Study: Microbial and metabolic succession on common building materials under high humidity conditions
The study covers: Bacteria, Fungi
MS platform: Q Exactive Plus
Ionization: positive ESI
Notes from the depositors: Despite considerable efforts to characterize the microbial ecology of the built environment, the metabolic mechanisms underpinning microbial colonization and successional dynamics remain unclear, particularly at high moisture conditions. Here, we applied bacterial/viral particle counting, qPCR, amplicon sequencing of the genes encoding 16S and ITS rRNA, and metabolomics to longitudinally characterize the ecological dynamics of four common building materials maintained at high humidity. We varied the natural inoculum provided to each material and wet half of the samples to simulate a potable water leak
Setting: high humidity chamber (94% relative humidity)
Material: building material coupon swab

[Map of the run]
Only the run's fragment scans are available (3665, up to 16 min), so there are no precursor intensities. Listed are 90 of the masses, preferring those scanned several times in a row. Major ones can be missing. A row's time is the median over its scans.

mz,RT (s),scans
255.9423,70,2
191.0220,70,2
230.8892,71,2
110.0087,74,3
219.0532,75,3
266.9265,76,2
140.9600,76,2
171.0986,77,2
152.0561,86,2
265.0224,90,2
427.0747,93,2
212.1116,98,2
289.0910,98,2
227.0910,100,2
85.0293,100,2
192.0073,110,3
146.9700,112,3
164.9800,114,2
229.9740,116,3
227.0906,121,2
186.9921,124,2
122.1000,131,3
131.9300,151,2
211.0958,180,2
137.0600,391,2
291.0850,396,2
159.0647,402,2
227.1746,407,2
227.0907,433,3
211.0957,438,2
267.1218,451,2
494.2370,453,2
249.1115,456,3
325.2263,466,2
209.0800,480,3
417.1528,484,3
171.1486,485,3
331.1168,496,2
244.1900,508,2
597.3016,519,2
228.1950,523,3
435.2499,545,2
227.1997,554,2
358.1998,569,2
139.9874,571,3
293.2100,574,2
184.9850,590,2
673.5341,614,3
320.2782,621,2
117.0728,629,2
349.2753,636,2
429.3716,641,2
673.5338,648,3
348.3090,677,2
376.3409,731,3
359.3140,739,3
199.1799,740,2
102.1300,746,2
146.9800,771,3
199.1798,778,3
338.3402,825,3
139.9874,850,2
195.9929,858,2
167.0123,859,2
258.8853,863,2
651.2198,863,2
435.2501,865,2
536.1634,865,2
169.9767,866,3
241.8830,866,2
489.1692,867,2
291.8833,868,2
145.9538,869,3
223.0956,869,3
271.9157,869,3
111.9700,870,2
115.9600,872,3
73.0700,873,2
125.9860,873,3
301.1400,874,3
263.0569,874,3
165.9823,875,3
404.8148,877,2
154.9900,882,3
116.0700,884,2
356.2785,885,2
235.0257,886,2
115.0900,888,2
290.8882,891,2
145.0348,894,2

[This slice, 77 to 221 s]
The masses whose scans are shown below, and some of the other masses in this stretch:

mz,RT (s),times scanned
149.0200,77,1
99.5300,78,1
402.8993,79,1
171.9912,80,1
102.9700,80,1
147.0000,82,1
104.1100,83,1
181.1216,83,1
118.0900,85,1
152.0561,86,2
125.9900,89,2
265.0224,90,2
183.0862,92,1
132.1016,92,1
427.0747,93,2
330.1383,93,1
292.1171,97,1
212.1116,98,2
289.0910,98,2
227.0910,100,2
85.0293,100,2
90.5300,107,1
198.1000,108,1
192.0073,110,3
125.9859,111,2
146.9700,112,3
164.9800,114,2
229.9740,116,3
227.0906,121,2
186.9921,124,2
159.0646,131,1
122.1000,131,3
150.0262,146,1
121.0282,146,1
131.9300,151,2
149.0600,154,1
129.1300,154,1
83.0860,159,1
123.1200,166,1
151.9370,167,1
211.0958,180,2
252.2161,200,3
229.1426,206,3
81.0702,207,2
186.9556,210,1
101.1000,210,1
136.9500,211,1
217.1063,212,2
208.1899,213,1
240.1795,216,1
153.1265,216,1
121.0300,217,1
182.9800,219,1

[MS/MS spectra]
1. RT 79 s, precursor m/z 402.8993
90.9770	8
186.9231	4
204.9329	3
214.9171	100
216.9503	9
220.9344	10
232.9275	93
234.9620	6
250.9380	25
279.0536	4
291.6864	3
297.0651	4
Likely inorganic or metal-containing ion.

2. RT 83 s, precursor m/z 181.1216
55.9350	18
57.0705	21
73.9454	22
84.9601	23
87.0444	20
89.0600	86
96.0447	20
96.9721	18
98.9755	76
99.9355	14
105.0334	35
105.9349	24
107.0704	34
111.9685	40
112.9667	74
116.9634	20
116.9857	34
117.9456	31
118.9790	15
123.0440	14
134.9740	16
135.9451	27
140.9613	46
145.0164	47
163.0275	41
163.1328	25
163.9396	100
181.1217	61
Tentative composition C11H17O2+. Much of the strong signal is not assigned to this ion.

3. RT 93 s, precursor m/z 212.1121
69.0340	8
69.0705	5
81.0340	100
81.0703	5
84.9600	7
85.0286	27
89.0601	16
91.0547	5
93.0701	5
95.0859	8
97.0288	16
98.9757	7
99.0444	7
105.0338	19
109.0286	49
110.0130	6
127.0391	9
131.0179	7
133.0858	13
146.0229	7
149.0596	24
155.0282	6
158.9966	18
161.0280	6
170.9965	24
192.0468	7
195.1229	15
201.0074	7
C7H18NO6+; most likely C7H14O6 as [M+NH4]+. No structure assigned.
Ranked candidates for C7H14O6 [M+NH4]+:
  Quebrachitol, COC1C(O)C(O)C(O)C(O)C1O 0.14
  Methyl beta-galactoside, COC1OC(CO)C(O)C(O)C1O 0.05
  none of these 0.81
Assigned peaks:
  133.0858 = C6H13O3+ loss of CH5NO3
  127.0391 = C6H7O3+
  109.0286 = C6H5O2+
  105.0338 = C7H5O+
  99.0444 = C5H7O2+
  97.0288 = C5H5O2+
  89.0601 = C4H9O2+ loss of C3H9NO4
  85.0286 = C4H5O2+
  81.0703 = C6H9+
  81.0340 = C5H5O+
  69.0705 = C5H9+
  69.0340 = C4H5O+

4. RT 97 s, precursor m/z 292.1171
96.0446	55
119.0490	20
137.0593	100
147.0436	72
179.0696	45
Tentative composition C15H18NO5+.
Assigned peaks:
  179.0696 = C10H11O3+ loss of C5H7NO2
  147.0436 = C9H7O2+ loss of C6H11NO3
  137.0593 = C8H9O2+ loss of C7H9NO3
  119.0490 = C8H7O+ loss of C7H11NO4
  96.0446 = C5H6NO+ loss of C10H12O4

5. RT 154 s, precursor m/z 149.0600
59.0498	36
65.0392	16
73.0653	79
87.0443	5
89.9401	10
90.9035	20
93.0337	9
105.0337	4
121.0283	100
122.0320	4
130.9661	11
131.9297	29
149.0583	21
C9H9O2+; most likely C9H8O2 as [M+H]+. No structure assigned.

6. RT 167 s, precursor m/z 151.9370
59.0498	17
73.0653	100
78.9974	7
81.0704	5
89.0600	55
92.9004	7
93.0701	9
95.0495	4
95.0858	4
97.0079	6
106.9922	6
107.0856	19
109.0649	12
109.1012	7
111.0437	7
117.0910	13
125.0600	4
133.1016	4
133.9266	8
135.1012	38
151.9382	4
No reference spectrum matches. No formula scored well.

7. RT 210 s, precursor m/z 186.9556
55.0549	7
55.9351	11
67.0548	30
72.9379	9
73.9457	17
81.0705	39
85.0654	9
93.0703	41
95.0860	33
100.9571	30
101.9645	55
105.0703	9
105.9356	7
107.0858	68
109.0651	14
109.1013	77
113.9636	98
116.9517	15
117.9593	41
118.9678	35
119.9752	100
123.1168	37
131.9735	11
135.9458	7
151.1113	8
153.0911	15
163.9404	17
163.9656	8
Likely inorganic or metal-containing ion.

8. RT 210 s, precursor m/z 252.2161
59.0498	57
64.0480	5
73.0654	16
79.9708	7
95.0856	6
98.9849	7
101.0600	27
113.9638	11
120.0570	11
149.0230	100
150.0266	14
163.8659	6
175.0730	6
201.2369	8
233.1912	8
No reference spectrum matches. No formula scored well.

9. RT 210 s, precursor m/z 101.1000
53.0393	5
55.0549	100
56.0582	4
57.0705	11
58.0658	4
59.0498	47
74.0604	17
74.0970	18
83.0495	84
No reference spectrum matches. No formula scored well.

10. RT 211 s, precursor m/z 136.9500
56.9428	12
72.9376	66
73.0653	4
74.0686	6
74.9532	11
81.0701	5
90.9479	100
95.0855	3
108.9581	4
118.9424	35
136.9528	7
Likely inorganic or metal-containing ion.

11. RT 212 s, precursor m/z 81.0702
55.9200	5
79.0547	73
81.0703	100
Ion formula C6H9+; adduct and structure open. This scan alone may not settle the call.

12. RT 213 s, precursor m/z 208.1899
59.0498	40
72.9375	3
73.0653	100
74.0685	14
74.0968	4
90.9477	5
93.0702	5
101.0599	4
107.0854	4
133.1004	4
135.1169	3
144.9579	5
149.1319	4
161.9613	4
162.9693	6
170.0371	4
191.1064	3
C10H26NO3+; most likely C10H22O3 as [M+NH4]+. No structure assigned. Likely class: Organooxygen compounds.
Assigned peaks:
  101.0599 = C5H9O2+
  93.0702 = C7H9+
  73.0653 = C4H9O+
  59.0498 = C3H7O+

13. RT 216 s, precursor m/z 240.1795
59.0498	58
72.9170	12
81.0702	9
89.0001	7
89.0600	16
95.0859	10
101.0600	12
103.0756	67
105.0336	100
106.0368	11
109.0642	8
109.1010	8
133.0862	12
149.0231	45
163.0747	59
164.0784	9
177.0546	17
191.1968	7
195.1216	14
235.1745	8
Ion formula C10H26NO5+; adduct and structure open.

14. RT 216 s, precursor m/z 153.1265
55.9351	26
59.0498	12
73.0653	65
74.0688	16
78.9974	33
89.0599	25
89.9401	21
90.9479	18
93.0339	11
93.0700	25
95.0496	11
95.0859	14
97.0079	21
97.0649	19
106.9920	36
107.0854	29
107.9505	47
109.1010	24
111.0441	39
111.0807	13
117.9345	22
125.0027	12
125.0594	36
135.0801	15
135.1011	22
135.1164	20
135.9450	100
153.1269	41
C10H17O+; most likely C10H16O as [M+H]+. No structure assigned. Much of the strong signal is not assigned to this ion.

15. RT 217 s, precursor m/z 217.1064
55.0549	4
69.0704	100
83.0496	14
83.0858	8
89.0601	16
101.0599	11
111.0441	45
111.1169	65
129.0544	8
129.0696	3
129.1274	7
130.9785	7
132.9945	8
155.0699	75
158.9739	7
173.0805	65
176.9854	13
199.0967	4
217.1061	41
C10H17O5+; most likely C10H16O5 as [M+H]+. No structure assigned.
Assigned peaks:
  217.1061 = C10H17O5+ precursor
  173.0805 = C8H13O4+ loss of C2H4O
  155.0699 = C8H11O3+ loss of C2H6O2
  129.1274 = C8H17O+ loss of C2O4
  129.0544 = C6H9O3+ loss of C4H8O2
  111.1169 = C8H15+ loss of C2H2O5
  111.0441 = C6H7O2+ loss of C4H10O3
  101.0599 = C5H9O2+ loss of C5H8O3
  89.0601 = C4H9O2+ loss of C6H8O3
  83.0858 = C6H11+ loss of C4H6O5
  83.0496 = C5H7O+ loss of C5H10O4
  69.0704 = C5H9+ loss of C5H8O5

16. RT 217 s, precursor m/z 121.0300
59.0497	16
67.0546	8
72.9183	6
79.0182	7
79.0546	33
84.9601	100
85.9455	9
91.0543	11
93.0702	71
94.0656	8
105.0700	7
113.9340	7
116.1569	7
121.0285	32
Tentative composition C7H5O2+. Much of the strong signal is not assigned to this ion.

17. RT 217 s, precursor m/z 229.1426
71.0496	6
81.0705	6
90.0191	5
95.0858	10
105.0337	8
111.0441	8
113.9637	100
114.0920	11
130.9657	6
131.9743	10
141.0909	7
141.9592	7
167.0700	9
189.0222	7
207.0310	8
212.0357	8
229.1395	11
Tentative composition C12H21O4+. This scan alone may not settle the call. Much of the strong signal is not assigned to this ion.

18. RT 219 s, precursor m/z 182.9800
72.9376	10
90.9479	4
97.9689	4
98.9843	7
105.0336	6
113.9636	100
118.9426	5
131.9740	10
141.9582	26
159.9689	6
Likely inorganic or metal-containing ion.

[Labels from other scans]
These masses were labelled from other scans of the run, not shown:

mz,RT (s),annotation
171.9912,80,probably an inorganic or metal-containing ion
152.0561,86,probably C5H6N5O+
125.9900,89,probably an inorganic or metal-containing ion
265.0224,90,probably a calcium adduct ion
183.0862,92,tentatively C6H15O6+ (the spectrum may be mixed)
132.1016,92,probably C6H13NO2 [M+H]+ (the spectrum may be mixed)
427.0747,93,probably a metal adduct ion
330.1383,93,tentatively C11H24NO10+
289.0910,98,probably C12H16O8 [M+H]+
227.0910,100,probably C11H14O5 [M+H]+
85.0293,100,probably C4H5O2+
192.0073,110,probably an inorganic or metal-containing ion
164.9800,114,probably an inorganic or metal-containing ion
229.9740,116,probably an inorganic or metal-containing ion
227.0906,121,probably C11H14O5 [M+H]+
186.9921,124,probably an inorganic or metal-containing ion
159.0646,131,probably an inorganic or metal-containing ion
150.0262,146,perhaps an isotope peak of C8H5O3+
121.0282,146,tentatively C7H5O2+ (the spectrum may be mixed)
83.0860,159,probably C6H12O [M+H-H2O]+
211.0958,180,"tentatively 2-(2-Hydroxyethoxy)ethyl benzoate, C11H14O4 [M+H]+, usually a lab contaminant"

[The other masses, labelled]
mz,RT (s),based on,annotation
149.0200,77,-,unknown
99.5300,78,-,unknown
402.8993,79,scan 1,probably an inorganic or metal-containing ion
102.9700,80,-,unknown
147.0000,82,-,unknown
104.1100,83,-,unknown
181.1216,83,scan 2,tentatively C11H17O2+ (the spectrum may be mixed)
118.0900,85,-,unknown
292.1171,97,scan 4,tentatively C15H18NO5+
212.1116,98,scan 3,probably C7H14O6 [M+NH4]+
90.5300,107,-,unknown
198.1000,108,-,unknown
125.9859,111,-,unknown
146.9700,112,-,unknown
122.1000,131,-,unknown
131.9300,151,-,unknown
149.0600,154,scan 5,probably C9H8O2 [M+H]+
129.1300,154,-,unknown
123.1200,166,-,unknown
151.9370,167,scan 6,unknown
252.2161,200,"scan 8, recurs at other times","unknown (perhaps background, or a peak's tail)"
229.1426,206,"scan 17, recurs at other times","tentatively C12H21O4+ (the spectrum may be mixed) (perhaps background, or a peak's tail)"
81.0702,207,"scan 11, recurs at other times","probably C6H9+ (perhaps background, or a peak's tail)"
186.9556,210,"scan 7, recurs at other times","probably an inorganic or metal-containing ion (perhaps background, or a peak's tail)"
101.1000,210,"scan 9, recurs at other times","unknown (perhaps background, or a peak's tail)"
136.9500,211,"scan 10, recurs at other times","probably an inorganic or metal-containing ion (perhaps background, or a peak's tail)"
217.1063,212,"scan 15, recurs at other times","probably C10H16O5 [M+H]+ (perhaps background, or a peak's tail)"
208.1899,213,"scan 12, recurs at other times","probably C10H22O3 [M+NH4]+ (perhaps background, or a peak's tail)"
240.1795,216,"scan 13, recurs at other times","probably C10H26NO5+ (perhaps background, or a peak's tail)"
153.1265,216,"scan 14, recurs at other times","probably C10H16O [M+H]+ (the spectrum may be mixed) (perhaps background, or a peak's tail)"
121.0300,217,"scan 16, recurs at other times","tentatively C7H5O2+ (the spectrum may be mixed) (perhaps background, or a peak's tail)"
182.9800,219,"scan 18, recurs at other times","probably an inorganic or metal-containing ion (perhaps background, or a peak's tail)"